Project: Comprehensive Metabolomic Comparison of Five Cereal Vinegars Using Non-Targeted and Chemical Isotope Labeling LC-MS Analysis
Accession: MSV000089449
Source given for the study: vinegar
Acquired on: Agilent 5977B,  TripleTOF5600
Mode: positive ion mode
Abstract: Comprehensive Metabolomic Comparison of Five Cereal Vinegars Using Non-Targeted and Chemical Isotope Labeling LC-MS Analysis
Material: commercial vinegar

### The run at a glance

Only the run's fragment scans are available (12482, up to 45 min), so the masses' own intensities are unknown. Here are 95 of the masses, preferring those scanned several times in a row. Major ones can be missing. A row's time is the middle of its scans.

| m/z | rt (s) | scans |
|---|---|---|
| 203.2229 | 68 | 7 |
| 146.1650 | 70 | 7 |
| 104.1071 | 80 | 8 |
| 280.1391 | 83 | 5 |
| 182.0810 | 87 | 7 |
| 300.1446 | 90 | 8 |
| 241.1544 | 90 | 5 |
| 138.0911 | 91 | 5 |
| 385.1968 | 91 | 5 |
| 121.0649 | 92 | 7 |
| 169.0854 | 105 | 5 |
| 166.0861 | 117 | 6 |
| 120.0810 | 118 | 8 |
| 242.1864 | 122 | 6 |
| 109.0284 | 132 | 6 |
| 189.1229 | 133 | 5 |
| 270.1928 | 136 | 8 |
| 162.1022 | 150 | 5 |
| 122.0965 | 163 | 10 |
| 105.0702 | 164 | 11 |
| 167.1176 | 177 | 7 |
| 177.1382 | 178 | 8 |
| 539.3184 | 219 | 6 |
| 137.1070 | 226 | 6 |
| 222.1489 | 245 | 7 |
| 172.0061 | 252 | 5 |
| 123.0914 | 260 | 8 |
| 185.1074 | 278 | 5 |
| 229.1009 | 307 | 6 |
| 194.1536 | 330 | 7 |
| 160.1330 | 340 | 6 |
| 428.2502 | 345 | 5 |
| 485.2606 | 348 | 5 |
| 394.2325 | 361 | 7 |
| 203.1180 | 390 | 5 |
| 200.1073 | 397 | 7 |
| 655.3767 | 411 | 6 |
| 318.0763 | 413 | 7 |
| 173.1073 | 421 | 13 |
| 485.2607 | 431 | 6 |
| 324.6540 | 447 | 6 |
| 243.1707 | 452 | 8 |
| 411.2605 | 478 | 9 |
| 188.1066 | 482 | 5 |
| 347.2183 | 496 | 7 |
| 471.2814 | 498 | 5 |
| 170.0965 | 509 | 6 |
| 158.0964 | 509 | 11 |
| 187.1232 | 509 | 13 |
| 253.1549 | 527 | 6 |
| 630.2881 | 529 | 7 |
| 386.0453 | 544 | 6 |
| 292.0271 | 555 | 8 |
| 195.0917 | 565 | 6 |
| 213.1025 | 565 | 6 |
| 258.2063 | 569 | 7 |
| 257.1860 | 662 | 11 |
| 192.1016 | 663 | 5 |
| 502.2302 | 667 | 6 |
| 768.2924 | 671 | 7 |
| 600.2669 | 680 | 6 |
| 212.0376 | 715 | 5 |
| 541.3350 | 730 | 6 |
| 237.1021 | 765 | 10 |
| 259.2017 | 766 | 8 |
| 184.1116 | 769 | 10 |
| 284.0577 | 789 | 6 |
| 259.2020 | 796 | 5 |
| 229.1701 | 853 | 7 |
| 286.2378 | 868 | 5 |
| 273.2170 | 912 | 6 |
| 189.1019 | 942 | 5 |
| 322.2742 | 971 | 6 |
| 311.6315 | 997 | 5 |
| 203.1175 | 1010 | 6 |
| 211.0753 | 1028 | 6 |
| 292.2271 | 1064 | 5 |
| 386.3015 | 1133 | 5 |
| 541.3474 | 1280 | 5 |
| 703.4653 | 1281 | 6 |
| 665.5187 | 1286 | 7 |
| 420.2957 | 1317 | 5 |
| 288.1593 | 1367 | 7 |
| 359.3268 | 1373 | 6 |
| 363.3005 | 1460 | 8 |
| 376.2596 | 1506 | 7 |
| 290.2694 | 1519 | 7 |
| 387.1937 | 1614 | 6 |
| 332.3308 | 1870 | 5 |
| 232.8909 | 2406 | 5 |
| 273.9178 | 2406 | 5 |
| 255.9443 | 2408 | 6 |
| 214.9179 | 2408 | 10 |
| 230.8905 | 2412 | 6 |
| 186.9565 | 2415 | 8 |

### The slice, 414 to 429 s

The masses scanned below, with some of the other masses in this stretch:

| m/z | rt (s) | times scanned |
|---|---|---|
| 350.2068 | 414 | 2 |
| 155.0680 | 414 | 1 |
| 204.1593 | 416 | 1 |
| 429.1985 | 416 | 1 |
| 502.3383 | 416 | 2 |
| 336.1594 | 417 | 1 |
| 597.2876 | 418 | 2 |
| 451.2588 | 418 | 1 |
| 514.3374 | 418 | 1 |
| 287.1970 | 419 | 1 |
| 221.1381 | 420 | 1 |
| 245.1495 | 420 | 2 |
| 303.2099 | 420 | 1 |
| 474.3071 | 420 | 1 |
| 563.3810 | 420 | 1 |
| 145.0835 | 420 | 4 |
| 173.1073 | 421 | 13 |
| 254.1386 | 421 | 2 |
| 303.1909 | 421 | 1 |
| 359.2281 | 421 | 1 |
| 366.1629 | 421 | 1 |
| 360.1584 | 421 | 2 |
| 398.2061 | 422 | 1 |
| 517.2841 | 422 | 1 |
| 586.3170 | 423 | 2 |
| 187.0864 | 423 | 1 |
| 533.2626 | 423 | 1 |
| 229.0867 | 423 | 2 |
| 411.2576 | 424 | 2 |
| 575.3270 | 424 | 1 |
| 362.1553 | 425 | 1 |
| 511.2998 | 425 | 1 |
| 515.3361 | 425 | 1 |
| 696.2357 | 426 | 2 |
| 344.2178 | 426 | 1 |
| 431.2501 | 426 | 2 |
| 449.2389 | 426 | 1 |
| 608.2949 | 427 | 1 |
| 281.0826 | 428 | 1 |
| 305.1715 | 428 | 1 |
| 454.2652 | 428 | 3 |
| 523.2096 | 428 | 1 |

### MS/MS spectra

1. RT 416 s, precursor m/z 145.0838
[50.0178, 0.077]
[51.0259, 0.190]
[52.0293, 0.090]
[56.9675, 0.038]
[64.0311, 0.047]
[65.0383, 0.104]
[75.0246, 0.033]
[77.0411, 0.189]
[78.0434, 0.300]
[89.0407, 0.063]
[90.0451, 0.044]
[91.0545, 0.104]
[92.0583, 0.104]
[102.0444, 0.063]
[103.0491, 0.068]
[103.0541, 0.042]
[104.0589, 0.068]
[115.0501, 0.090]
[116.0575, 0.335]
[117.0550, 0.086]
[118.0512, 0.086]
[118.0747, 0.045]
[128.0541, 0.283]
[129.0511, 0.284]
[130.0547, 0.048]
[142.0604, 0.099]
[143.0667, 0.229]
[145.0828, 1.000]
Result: Composition C10H10N+; not identified further. The selected precursor is its M+1 isotope peak.

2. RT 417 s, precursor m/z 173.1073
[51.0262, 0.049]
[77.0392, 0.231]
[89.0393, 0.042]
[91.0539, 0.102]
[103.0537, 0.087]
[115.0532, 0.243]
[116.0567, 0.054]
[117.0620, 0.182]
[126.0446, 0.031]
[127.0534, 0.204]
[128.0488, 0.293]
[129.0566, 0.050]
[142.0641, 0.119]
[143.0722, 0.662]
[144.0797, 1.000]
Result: Composition C11H13N2+; not identified further.

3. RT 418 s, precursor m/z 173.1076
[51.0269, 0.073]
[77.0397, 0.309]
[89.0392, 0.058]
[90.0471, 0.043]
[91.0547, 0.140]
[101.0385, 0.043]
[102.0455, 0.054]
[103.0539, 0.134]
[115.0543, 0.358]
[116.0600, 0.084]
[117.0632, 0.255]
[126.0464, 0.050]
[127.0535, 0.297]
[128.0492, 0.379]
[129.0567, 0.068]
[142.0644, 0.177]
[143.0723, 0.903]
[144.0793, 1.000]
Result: Composition C11H13N2+; not identified further. Likely class: Indoles and derivatives.
Peaks:
  77.0397 C6H5+ (loss of C5H8N2)
  89.0392 C7H5+ (loss of C4H8N2)
  91.0547 C7H7+ (loss of C4H6N2)
  101.0385 C8H5+ (loss of C3H8N2)
  103.0539 C8H7+ (loss of C3H6N2)
  115.0543 C9H7+ (loss of C2H6N2)
  127.0535 C10H7+ (loss of CH6N2)
  128.0492 C9H6N+ (loss of C2H7N)
  142.0644 C10H8N+ (loss of CH5N)
  143.0723 C10H9N+•

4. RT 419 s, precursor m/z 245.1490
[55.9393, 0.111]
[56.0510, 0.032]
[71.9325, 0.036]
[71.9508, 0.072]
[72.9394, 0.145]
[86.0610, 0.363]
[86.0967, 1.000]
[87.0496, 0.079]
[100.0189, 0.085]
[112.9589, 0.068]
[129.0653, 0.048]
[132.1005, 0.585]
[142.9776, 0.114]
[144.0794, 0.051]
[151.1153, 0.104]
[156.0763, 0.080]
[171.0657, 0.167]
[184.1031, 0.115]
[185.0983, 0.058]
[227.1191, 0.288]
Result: Ion C11H21N2O4+, likely [M+H]+ of C11H20N2O4; structure open. Likely class: Carboxylic acids and derivatives.
Candidates for C11H20N2O4 [M+H]+, with the chance of each:
  hydroxyprolyl-l-leucine, CC(C)CC(NC(=O)C1CC(O)CN1)C(=O)O, p=19%
  Hydroxyprolyl-Isoleucine, CCC(C)C(NC(=O)C1CC(O)CN1)C(=O)O, p=13%
  CC(C)CC(N)C(=O)N1CC(O)CC1C(=O)O, p=4%
  not listed, p=64%
Peaks:
  86.0610 C4H8NO+
  86.0967 C5H12N+
  129.0653 C5H9N2O2+
  171.0657 C8H11O4+ (loss of C3H10N2)

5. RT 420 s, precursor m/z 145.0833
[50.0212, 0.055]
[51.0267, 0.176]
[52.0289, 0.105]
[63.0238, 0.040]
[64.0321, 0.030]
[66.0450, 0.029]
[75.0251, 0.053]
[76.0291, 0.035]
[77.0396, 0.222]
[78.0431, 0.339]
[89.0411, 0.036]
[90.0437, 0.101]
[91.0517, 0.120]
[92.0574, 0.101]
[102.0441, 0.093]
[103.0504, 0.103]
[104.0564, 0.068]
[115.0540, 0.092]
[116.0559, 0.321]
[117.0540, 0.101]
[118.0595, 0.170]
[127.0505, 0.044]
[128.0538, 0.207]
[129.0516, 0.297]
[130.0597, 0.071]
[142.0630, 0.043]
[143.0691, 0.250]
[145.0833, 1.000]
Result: Best ion formula, uncertain: C10H10N+. The selected precursor is its M+1 isotope peak.

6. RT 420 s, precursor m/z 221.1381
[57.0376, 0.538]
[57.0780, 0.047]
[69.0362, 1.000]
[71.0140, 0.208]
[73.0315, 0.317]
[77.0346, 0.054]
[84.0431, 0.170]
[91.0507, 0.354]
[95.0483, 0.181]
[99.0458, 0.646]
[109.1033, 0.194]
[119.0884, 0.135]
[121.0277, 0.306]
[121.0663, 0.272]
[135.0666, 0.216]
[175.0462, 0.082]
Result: Best ion formula, uncertain: C10H21O5+. Some main peaks are unassigned, so the spectrum may be mixed.

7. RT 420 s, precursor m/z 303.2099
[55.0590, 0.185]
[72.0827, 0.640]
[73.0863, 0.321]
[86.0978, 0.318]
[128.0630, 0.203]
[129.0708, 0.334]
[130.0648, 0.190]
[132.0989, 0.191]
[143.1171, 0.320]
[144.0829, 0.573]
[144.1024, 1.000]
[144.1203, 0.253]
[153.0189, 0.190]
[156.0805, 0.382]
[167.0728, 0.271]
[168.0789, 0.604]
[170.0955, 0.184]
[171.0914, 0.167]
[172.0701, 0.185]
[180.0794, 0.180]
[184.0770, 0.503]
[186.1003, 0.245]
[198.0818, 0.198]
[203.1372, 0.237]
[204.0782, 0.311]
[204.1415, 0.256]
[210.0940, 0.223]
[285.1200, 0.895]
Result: Fragments with one fitting formula: 129.0708 C10H9+, 86.0978 C5H12N+. Commonly read as 86.0978 (leucine or isoleucine immonium), though other structures fit.

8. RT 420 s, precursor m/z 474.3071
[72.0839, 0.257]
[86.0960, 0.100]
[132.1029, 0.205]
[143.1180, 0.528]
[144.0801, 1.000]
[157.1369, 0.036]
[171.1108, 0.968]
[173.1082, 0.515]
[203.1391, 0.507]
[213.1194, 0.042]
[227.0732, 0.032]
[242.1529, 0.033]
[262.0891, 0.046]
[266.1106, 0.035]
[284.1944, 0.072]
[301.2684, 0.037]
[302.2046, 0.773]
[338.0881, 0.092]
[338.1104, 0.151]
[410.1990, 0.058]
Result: Fragments with one fitting formula: 132.1029 C6H14NO2+, 86.0960 C5H12N+.

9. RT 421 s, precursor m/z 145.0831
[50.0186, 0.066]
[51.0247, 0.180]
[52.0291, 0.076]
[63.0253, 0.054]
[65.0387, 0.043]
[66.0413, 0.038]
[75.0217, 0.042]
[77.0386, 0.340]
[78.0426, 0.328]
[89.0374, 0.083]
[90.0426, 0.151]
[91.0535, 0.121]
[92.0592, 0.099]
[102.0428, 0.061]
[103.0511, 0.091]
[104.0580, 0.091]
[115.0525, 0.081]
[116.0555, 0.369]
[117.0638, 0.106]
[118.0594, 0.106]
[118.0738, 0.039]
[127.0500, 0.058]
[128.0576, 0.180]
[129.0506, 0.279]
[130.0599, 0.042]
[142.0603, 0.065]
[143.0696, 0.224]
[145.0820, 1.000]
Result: Precursor loses NH3 to 128.0576, HCN to 118.0738.

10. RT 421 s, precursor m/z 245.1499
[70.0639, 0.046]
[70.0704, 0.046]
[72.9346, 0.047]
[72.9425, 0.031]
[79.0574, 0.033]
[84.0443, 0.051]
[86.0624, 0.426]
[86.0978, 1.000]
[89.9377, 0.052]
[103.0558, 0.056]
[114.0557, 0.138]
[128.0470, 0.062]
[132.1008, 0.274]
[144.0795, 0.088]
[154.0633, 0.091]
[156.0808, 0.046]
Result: Ion C11H21N2O4+, likely [M+H]+ of C11H20N2O4; structure open. Likely class: Carboxylic acids and derivatives. A better scan would help confirm this.
Candidates for C11H20N2O4 [M+H]+, with the chance of each:
  hydroxyprolyl-l-leucine, CC(C)CC(NC(=O)C1CC(O)CN1)C(=O)O, p=15%
  Hydroxyprolyl-Isoleucine, CCC(C)C(NC(=O)C1CC(O)CN1)C(=O)O, p=10%
  CC(C)CC(N)C(=O)N1CC(O)CC1C(=O)O, p=4%
  not listed, p=71%
Peaks:
  84.0443 C4H6NO+
  86.0978 C5H12N+
  114.0557 C5H8NO2+
  156.0808 C11H10N+

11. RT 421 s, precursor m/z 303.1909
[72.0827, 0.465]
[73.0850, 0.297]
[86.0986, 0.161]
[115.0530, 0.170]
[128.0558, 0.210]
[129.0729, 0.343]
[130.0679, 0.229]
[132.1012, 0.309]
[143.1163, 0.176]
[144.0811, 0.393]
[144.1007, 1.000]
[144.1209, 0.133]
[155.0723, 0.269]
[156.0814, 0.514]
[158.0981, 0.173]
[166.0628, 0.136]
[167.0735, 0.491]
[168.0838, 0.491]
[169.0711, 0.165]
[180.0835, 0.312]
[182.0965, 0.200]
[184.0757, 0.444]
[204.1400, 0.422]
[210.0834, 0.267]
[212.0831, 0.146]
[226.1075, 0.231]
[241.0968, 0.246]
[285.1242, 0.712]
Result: Fragments with one fitting formula: 156.0814 C11H10N+, 144.0811 C10H10N+.

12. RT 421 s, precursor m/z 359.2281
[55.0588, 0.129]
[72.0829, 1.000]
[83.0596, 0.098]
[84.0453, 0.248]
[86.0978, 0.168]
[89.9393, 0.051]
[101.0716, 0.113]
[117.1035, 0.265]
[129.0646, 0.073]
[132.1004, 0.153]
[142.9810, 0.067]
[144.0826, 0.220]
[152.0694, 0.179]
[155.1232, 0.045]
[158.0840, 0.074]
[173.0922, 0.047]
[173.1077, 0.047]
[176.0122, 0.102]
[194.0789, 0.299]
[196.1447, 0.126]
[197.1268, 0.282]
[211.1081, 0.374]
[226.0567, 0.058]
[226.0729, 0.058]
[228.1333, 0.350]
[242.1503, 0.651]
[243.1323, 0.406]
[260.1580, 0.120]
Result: Composition C16H31N4O5+; not identified further. Likely class: Carboxylic acids and derivatives.
Peaks:
  83.0596 C4H7N2+
  84.0453 C4H6NO+
  86.0978 C5H12N+
  101.0716 C4H9N2O+
  117.1035 C5H13N2O+
  173.0922 C7H13N2O3+
  173.1077 C11H13N2+
  194.0789 C5H12N3O5+
  196.1447 C10H18N3O+
  211.1081 C10H15N2O3+
  228.1333 C10H18N3O3+
  242.1503 C11H20N3O3+

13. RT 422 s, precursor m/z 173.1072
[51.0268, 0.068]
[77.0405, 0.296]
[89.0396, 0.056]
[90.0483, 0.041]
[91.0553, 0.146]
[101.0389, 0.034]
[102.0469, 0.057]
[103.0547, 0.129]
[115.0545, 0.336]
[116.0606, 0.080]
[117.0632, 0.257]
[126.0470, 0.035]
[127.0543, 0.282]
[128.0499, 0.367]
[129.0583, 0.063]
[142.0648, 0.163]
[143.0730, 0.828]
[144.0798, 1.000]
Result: Composition C11H13N2+; not identified further. Likely class: Indoles and derivatives.
Peaks:
  89.0396 C7H5+ (loss of C4H8N2)
  91.0553 C7H7+ (loss of C4H6N2)
  103.0547 C8H7+ (loss of C3H6N2)
  115.0545 C9H7+ (loss of C2H6N2)
  127.0543 C10H7+ (loss of CH6N2)
  128.0499 C9H6N+ (loss of C2H7N)
  142.0648 C10H8N+ (loss of CH5N)
  143.0730 C10H9N+•

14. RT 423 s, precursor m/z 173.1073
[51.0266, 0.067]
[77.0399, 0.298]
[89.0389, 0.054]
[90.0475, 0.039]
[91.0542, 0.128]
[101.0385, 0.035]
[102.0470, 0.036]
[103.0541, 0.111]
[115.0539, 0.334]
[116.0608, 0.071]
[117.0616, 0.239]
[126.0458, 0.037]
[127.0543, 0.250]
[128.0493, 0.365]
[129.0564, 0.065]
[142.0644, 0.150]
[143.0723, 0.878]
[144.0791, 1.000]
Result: Composition C11H13N2+; not identified further. Likely class: Indoles and derivatives.
Peaks:
  77.0399 C6H5+ (loss of C5H8N2)
  89.0389 C7H5+ (loss of C4H8N2)
  91.0542 C7H7+ (loss of C4H6N2)
  103.0541 C8H7+ (loss of C3H6N2)
  115.0539 C9H7+ (loss of C2H6N2)
  127.0543 C10H7+ (loss of CH6N2)
  128.0493 C9H6N+ (loss of C2H7N)
  142.0644 C10H8N+ (loss of CH5N)
  143.0723 C10H9N+•

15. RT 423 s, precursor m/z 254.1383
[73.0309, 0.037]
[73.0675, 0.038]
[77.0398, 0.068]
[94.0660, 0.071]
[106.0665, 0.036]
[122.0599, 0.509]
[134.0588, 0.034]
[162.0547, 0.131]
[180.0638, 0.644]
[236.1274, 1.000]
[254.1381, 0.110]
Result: Ion C13H20NO4+, likely [M+H]+ of C13H19NO4; structure open.
Peaks:
  77.0398 C6H5+
  94.0660 C6H8N+
  122.0599 C7H8NO+
  236.1274 C13H18NO3+ (loss of H2O)
  254.1381 C13H20NO4+ (precursor)

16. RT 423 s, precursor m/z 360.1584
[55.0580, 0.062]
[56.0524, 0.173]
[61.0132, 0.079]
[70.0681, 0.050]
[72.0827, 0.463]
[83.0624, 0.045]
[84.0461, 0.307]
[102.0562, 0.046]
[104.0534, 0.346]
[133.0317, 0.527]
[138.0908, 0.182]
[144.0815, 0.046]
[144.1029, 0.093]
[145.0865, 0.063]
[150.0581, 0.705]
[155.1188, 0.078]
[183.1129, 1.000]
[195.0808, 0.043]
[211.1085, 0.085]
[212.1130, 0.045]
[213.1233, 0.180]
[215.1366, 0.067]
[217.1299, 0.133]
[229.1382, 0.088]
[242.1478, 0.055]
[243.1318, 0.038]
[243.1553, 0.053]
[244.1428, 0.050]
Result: Composition C15H26N3O5S+; not identified further.
Candidates, with the chance of each:
  Glu-Val-Met, CSCCC(NC(=O)C(NC(=O)C(N)CCC(=O)O)C(C)C)C(=O)O as [M+H-H2O]+, p=7%
  CSCCC(NC(=O)C(NC(=O)C1CCC(=O)N1)C(C)C)C(=O)O as [M+H]+ (in silico), p=3%
  not listed, p=90%
Peaks:
  102.0562 C4H8NO2+
  104.0534 C4H10NS+
  133.0317 C5H9O2S+
  138.0908 C8H12NO+
  144.0815 C10H10N+
  144.1029 C7H14NO2+
  145.0865 C7H13O3+
  150.0581 C5H12NO2S+
  155.1188 C8H15N2O+
  183.1129 C9H15N2O2+
  211.1085 C10H15N2O3+
  213.1233 C10H17N2O3+
  229.1382 C11H21N2OS+

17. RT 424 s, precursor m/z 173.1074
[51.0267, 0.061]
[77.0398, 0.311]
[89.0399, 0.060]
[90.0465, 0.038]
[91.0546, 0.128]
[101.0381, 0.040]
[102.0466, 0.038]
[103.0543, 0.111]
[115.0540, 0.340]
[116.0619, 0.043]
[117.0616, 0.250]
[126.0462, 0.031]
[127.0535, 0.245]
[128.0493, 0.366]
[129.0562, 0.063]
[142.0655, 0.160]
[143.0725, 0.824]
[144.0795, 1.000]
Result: Composition C11H13N2+; not identified further.
Peaks:
  77.0398 C6H5+ (loss of C5H8N2)
  89.0399 C7H5+ (loss of C4H8N2)
  91.0546 C7H7+ (loss of C4H6N2)
  101.0381 C8H5+ (loss of C3H8N2)
  103.0543 C8H7+ (loss of C3H6N2)
  115.0540 C9H7+ (loss of C2H6N2)
  127.0535 C10H7+ (loss of CH6N2)
  128.0493 C9H6N+ (loss of C2H7N)
  142.0655 C10H8N+ (loss of CH5N)
  143.0725 C10H9N+•

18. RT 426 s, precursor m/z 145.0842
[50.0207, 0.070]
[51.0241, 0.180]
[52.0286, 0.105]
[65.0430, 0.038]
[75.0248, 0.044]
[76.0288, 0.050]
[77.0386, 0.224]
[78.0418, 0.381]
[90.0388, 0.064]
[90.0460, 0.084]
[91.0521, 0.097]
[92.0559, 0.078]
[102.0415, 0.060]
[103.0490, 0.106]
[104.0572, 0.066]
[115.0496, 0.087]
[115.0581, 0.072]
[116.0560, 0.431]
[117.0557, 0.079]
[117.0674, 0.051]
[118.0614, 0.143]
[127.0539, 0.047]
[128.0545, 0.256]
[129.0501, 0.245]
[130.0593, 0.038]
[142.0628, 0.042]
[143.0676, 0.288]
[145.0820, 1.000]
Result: Composition C10H10N+; not identified further. The selected precursor is its M+1 isotope peak.

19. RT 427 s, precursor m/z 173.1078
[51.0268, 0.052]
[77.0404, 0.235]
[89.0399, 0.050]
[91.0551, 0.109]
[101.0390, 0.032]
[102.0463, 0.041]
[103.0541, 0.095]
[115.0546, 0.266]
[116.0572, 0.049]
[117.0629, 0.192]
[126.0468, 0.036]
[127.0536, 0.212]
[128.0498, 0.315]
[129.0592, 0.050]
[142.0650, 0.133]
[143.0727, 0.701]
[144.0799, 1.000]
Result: Composition C11H13N2+; not identified further. Likely class: Indoles and derivatives.
Peaks:
  89.0399 C7H5+ (loss of C4H8N2)
  91.0551 C7H7+ (loss of C4H6N2)
  103.0541 C8H7+ (loss of C3H6N2)
  115.0546 C9H7+ (loss of C2H6N2)
  127.0536 C10H7+ (loss of CH6N2)
  128.0498 C9H6N+ (loss of C2H7N)
  142.0650 C10H8N+ (loss of CH5N)
  143.0727 C10H9N+•

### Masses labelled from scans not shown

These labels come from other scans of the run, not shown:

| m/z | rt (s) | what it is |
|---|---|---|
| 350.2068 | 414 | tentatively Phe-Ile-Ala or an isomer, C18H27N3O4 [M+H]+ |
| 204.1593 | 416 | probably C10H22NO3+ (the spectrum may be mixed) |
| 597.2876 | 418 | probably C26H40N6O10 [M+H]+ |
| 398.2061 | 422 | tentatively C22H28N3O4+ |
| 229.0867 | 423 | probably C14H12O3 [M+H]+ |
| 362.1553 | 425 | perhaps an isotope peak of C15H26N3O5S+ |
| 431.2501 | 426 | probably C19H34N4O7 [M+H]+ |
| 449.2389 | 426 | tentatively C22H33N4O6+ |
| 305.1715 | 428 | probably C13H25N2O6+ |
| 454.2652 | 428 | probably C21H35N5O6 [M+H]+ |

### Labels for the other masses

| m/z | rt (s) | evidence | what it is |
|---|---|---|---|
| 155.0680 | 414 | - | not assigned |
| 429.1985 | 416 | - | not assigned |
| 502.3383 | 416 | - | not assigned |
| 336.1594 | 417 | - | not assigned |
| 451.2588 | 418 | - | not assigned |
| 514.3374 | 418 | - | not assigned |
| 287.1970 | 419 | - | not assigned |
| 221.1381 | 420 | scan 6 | tentatively C10H21O5+ (the spectrum may be mixed) |
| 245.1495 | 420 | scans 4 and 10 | probably C11H20N2O4 [M+H]+ |
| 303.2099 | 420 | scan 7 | not assigned |
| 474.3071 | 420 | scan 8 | not assigned |
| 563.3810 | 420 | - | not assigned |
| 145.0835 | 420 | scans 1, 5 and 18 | perhaps an isotope peak of C10H10N+ |
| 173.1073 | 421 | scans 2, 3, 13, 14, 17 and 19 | probably C11H13N2+ |
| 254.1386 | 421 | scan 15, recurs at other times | probably C13H19NO4 [M+H]+ (perhaps background, or a peak's tail) |
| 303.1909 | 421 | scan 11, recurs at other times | not assigned (perhaps background, or a peak's tail) |
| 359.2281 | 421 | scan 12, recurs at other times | C16H31N4O5+ (perhaps background, or a peak's tail) |
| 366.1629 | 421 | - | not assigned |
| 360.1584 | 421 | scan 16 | C15H26N3O5S+ |
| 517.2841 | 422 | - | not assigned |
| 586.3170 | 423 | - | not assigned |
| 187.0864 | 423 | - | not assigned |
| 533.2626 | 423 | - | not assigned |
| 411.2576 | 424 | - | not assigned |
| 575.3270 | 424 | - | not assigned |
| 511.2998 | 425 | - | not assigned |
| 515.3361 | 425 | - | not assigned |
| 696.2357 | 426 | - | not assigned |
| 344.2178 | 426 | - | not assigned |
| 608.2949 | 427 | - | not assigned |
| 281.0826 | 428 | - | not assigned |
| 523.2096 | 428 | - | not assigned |